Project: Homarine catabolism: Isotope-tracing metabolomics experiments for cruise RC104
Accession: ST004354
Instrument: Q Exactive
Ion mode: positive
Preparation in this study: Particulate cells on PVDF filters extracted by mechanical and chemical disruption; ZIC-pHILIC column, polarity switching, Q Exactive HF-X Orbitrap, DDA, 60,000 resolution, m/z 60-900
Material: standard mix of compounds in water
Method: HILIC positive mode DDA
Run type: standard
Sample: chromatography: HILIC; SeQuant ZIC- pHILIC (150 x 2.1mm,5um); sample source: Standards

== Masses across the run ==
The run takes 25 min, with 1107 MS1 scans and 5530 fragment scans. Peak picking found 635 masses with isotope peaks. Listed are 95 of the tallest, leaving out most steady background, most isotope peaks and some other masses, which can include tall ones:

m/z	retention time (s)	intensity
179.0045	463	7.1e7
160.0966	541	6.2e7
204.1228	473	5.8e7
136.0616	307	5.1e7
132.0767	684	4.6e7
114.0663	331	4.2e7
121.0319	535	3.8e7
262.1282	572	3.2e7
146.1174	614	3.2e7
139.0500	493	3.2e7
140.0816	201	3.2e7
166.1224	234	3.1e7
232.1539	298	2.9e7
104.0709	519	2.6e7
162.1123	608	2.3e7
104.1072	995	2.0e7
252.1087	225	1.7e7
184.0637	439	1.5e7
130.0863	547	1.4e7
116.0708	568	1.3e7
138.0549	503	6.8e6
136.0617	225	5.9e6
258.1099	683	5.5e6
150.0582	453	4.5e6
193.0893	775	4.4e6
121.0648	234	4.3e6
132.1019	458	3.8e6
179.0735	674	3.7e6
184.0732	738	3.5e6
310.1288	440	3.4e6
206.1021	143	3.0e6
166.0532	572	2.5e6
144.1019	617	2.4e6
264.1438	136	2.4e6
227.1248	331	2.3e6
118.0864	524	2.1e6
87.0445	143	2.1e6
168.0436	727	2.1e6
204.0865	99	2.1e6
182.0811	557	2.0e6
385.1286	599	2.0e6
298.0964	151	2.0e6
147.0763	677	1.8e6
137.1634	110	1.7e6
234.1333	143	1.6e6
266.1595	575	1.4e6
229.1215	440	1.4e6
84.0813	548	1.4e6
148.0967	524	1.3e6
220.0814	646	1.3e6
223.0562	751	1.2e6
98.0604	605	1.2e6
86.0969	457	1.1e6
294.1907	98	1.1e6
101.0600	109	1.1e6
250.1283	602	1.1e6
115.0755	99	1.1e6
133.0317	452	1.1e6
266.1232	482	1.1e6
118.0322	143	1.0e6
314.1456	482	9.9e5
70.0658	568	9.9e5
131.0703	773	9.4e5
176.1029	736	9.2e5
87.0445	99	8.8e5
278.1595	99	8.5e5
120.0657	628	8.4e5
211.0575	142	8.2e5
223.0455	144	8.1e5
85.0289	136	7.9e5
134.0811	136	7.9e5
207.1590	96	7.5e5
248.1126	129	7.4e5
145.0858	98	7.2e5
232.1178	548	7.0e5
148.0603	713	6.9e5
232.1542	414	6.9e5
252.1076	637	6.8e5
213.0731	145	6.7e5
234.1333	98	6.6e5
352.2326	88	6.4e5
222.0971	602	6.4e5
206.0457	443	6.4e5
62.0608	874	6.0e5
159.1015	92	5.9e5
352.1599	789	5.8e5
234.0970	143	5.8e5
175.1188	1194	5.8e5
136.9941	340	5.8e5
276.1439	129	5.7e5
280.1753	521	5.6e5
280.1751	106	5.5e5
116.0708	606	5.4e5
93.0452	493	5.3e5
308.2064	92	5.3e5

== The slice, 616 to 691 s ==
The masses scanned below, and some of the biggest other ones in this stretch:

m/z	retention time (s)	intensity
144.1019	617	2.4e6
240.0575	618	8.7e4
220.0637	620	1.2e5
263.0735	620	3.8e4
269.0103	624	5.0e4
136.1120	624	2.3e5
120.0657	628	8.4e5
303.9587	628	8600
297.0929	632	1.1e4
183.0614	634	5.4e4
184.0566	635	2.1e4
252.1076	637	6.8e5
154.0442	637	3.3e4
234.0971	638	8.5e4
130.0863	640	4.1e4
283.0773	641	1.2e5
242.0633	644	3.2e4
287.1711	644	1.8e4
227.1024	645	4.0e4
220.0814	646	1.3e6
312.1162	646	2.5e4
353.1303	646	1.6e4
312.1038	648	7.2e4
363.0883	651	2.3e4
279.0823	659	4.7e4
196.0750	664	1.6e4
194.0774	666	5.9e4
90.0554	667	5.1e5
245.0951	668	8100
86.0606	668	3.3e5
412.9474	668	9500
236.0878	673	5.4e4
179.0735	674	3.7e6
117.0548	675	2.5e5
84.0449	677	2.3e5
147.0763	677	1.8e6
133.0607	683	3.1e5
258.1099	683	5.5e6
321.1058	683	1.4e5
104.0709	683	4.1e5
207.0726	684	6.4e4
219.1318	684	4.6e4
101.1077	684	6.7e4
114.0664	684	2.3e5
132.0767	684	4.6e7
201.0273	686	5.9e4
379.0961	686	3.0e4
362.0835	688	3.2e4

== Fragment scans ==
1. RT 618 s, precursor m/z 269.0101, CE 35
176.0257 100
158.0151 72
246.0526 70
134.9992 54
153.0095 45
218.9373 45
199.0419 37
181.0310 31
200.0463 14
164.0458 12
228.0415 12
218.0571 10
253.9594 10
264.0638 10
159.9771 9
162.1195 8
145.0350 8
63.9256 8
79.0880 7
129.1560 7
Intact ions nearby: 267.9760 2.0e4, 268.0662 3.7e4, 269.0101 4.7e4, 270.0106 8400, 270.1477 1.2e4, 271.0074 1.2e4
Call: Likely metal adduct ion. (p = 0.51)

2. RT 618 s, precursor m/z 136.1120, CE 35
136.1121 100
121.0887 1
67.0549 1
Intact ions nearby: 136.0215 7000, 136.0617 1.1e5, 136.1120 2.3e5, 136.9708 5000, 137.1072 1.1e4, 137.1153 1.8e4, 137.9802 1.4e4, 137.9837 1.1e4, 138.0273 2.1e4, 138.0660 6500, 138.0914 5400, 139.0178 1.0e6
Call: Composition C9H14N+; not identified further. (p = 1.00).
Peak assignments:
  136.1121 precursor
  121.0887 C8H11N+•
  67.0549 C5H7+ (C4H7N lost)

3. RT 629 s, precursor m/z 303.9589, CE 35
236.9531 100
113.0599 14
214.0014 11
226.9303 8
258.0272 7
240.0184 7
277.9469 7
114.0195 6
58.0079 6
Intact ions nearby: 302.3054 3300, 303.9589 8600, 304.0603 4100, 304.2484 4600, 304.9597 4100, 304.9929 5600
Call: Likely inorganic or metal-containing ion. (p = 0.80) The spectrum may be mixed.

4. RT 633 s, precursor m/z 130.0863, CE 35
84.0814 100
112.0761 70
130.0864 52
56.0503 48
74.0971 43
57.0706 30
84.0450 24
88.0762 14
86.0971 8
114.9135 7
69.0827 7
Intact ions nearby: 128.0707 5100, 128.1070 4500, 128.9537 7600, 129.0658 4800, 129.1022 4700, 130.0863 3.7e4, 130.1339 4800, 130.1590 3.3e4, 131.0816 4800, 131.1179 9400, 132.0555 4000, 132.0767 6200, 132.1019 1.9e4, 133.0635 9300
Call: C6H12NO2+; most likely C6H11NO2 as [M+H]+. No structure assigned. (p = 0.92). Likely class: Carboxylic acids and derivatives.
Peak assignments:
  130.0864 precursor
  112.0761 C6H10NO+ (H2O lost)
  88.0762 C4H10NO+ (C2H2O lost)
  86.0971 C5H12N+ (CO2 lost)
  84.0814 C5H10N+ (CH2O2 lost)
  84.0450 C4H6NO+ (C2H6O lost)
  74.0971 C4H12N+ (C2O2 lost)
  57.0706 C4H9+ (C2H3NO2 lost)
  56.0503 C3H6N+ (C3H6O2 lost)

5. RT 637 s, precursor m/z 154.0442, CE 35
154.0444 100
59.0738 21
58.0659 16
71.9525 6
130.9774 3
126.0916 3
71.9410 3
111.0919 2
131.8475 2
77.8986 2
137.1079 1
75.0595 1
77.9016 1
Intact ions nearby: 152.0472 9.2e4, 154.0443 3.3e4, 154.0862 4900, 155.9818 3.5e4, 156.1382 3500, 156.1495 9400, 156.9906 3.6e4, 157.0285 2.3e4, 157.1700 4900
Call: No confident match or formula.

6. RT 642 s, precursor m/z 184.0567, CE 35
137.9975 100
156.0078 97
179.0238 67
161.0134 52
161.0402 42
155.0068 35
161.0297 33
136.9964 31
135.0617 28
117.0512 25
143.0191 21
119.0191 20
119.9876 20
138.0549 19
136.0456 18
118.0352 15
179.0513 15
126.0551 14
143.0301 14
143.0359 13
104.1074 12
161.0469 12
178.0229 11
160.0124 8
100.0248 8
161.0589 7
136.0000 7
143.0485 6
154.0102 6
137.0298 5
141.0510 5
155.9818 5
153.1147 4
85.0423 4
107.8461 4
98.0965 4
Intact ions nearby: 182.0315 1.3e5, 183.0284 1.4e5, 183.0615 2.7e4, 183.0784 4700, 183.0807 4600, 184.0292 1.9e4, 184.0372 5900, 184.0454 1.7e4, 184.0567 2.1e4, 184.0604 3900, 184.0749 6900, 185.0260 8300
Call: No annotation. The spectrum may be mixed.

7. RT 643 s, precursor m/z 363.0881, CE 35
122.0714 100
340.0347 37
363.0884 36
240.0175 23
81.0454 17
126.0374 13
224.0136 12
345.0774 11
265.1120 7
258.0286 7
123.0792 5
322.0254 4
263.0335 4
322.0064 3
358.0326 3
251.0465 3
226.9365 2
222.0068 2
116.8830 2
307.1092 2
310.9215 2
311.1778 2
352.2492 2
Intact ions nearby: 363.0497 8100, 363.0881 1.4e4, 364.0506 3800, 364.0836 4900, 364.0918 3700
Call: Fragments with one fitting formula: 122.0714 C6H8N3+, 81.0454 C4H5N2+.

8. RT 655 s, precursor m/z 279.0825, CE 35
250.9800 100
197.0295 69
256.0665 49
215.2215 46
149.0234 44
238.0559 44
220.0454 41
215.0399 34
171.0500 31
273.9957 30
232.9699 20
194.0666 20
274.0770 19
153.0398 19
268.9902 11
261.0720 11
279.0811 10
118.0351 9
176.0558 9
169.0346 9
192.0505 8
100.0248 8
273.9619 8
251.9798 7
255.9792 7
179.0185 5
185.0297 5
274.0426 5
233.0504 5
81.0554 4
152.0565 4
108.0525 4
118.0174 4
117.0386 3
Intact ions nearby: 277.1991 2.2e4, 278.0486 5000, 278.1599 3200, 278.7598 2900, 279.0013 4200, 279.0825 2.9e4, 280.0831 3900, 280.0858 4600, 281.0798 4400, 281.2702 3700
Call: Losses from the precursor: H2O to 261.0720.

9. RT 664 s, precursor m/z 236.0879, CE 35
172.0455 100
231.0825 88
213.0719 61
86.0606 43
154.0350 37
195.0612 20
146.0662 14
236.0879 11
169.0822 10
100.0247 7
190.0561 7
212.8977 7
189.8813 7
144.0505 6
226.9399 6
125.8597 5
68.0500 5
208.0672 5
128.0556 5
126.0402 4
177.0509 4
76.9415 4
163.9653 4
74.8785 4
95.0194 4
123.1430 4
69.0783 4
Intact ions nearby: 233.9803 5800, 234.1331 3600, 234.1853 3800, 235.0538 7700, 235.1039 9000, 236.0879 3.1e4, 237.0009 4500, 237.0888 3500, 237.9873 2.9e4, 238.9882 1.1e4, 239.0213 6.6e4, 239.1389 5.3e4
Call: Fragments with one fitting formula: 86.0606 C4H8NO+, 68.0500 C4H6N+.

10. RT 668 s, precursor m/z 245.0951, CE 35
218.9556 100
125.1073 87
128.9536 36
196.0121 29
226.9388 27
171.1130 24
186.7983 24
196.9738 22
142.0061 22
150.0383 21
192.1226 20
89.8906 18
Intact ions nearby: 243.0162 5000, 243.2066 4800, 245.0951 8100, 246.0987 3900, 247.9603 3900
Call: Fragments with one fitting formula: 171.1130 C8H15N2O2+, 125.1073 C7H13N2+.

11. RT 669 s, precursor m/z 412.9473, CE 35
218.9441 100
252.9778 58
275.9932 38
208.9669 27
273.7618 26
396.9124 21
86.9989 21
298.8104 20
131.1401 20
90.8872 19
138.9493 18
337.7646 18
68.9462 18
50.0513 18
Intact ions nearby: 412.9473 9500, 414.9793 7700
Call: Likely inorganic or metal-containing ion. (p = 0.65)

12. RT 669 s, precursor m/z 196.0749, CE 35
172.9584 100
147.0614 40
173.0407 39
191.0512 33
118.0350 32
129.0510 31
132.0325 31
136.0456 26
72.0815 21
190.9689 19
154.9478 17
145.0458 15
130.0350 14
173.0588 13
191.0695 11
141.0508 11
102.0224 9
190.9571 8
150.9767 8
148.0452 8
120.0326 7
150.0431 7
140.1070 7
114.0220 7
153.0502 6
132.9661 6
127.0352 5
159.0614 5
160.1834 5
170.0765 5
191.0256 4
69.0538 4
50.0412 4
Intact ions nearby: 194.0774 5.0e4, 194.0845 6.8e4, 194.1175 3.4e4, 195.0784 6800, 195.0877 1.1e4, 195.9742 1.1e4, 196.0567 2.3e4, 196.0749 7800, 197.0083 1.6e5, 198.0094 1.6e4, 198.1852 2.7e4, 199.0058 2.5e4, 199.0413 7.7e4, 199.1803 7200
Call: Fragments with one fitting formula: 72.0815 C4H10N+. The spectrum may be mixed.

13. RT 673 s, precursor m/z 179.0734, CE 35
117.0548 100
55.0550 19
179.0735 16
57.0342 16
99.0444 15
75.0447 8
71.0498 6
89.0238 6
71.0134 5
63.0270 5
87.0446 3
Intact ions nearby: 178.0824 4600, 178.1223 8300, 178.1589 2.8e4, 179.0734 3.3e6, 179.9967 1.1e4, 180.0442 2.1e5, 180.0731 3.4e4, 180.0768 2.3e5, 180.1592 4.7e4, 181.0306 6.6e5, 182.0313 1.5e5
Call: [M+H]+ of C7H14O3S; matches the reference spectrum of C[S+](C)CCC(O)CC(=O)[O-]. Belongs to Hydroxy acids and derivatives.
Peak assignments:
  179.0735 precursor
  117.0548 C5H9O3+ (C2H6S lost)
  99.0444 C5H7O2+
  89.0238 C3H5O3+ (C4H10S lost)
  87.0446 C4H7O2+ (C3H8OS lost)
  75.0447 C3H7O2+
  71.0498 C4H7O+
  71.0134 C3H3O2+
  63.0270 C2H7S+
  57.0342 C3H5O+
  55.0550 C4H7+

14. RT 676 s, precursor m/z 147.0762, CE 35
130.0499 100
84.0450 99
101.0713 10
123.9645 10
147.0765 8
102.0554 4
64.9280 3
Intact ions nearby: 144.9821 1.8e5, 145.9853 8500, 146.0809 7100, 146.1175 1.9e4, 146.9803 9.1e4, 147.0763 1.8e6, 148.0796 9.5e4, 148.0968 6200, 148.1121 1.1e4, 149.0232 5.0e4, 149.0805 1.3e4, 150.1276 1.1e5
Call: C5H10N2O3, seen as [M+H]+. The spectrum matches Glutamine, C(CC(=N)O)C(N)C(=O)O (MSI level 2). Compound class: Organic acids and derivatives / Carboxylic acids and derivatives.
Peak assignments:
  147.0765 precursor
  130.0499 C5H8NO3+ (NH3 lost)
  102.0554 C4H8NO2+ (CH3NO lost)
  101.0713 C4H9N2O+ (CH2O2 lost)
  84.0450 C4H6NO+ (CH5NO2 lost)

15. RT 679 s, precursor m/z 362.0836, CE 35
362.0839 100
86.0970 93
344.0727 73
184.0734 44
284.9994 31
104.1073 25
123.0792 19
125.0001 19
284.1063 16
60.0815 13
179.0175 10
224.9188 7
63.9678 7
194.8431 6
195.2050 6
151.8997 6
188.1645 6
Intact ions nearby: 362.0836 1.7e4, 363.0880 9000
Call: Fragments with one fitting formula: 104.1073 C5H14NO+, 86.0970 C5H12N+.

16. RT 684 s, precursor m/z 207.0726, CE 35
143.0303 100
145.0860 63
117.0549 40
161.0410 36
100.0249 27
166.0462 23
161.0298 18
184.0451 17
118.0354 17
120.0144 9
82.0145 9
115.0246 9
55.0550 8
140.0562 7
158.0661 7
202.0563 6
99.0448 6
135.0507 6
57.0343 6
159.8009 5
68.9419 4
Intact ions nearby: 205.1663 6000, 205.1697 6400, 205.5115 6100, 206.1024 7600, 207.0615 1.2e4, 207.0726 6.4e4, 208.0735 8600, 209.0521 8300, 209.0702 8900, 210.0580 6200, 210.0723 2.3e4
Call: Fragments with one fitting formula: 117.0549 C5H9O3+.

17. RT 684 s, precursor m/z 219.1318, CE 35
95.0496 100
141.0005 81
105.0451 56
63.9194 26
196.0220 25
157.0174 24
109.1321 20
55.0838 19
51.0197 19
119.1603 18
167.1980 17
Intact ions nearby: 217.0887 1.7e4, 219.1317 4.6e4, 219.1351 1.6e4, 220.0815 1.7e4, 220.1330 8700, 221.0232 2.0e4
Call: No confident match or formula.

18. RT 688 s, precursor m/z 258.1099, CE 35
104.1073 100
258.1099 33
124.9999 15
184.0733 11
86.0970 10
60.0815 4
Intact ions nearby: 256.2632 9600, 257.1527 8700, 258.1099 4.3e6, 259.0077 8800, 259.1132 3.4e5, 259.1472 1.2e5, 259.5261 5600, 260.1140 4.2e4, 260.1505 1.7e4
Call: C8H21NO6P, seen as [M]+. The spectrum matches Glycero-3-phosphocholine, C[N+](C)(C)CCOP(=O)(O)OCC(O)CO (MSI level 2). Compound class: Glycerophospholipids.
Peak assignments:
  258.1099 precursor
  184.0733 C5H15NO4P+ (C3H6O2 lost)
  124.9999 C2H6O4P+
  104.1073 C5H14NO+
  86.0970 C5H12N+
  60.0815 C3H10N+

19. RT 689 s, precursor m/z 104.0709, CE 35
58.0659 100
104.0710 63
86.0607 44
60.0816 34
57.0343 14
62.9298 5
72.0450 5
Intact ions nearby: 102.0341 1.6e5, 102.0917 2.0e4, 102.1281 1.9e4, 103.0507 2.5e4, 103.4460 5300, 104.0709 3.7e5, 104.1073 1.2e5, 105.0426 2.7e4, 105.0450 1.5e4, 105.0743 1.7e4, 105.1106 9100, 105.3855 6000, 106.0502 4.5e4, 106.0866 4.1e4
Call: C4H10NO2+; most likely C4H9NO2 as [M+H]+. No structure assigned. (p = 0.98). Likely class: Carboxylic acids and derivatives.
Candidates for C4H9NO2 [M+H]+, with the chance of each:
  3-aminoisobutanoic acid, CC(CN)C(=O)O 46%
  other 54%
Peak assignments:
  104.0710 precursor
  86.0607 C4H8NO+ (H2O lost)
  72.0450 C3H6NO+ (CH4O lost)
  60.0816 C3H10N+ (CO2 lost)
  58.0659 C3H8N+ (CH2O2 lost)
  57.0343 C3H5O+ (CH5NO lost)

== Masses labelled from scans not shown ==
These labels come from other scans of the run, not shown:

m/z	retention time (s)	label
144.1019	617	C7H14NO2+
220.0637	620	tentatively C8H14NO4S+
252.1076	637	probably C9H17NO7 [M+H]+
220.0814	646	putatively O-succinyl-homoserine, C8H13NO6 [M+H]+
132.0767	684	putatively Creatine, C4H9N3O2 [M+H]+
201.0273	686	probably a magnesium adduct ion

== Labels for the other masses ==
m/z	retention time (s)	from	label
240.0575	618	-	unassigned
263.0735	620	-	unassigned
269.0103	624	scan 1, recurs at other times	probably a metal adduct ion (perhaps background, or a peak's tail)
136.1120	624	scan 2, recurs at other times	C9H14N+ (perhaps background, or a peak's tail)
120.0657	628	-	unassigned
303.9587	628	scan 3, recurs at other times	probably an inorganic or metal-containing ion (perhaps background, or a peak's tail)
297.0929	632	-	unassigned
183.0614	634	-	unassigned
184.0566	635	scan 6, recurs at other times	unassigned (perhaps background, or a peak's tail)
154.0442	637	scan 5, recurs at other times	unassigned (perhaps background, or a peak's tail)
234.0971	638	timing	probably [M+H-H2O]+ of the molecule that gives 252.1076 (C9H17NO7)
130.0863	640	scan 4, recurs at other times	probably C6H11NO2 [M+H]+ (perhaps background, or a peak's tail)
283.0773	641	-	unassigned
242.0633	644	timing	probably [M+Na]+ of the molecule that gives 220.0814 (putatively O-succinyl-homoserine)
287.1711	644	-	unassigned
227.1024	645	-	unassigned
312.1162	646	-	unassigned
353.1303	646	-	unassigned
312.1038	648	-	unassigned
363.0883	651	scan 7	unassigned
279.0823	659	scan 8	unassigned
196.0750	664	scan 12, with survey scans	probably an isotope peak of 194.0774
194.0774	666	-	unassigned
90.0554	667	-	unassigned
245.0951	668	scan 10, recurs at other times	unassigned (perhaps background, or a peak's tail)
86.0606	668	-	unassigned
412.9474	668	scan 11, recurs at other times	probably an inorganic or metal-containing ion (perhaps background, or a peak's tail)
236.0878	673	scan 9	unassigned
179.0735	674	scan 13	putatively C[S+](C)CCC(O)CC(=O)[O-], C7H14O3S [M+H]+
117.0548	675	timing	probably an in-source fragment of the molecule that gives 179.0735 (putatively C[S+](C)CCC(O)CC(=O)[O-])
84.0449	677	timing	probably an in-source fragment of the molecule that gives 147.0763 (putatively Glutamine)
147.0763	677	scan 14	putatively Glutamine, C5H10N2O3 [M+H]+
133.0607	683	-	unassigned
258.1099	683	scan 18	putatively Glycero-3-phosphocholine, C8H21NO6P [M]+
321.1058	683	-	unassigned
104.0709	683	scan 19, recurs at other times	probably C4H9NO2 [M+H]+ (perhaps background, or a peak's tail)
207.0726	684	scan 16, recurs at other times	unassigned (perhaps background, or a peak's tail)
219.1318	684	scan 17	unassigned
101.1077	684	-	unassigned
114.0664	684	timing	probably [M+H-H2O]+ of the molecule that gives 132.0767 (putatively Creatine)
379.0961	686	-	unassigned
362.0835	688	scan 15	unassigned

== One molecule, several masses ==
- At 637 s, 2 masses probably come from one molecule, C9H17NO7: 252.1076 [M+H]+ and 234.0971 [M+H-H2O]+.
- At 646 s, 2 masses probably come from one molecule, putatively O-succinyl-homoserine (C8H13NO6): 220.0814 [M+H]+ and 242.0633 [M+Na]+.
- At 674 s, 2 masses probably come from one molecule, putatively C[S+](C)CCC(O)CC(=O)[O-] (C7H14O3S): 179.0735 [M+H]+ and 117.0548 fragment.
- At 677 s, 2 masses probably come from one molecule, putatively Glutamine (C5H10N2O3): 147.0763 [M+H]+ and 84.0449 fragment.
- At 684 s, 2 masses probably come from one molecule, putatively Creatine (C4H9N3O2): 132.0767 [M+H]+ and 114.0664 [M+H-H2O]+.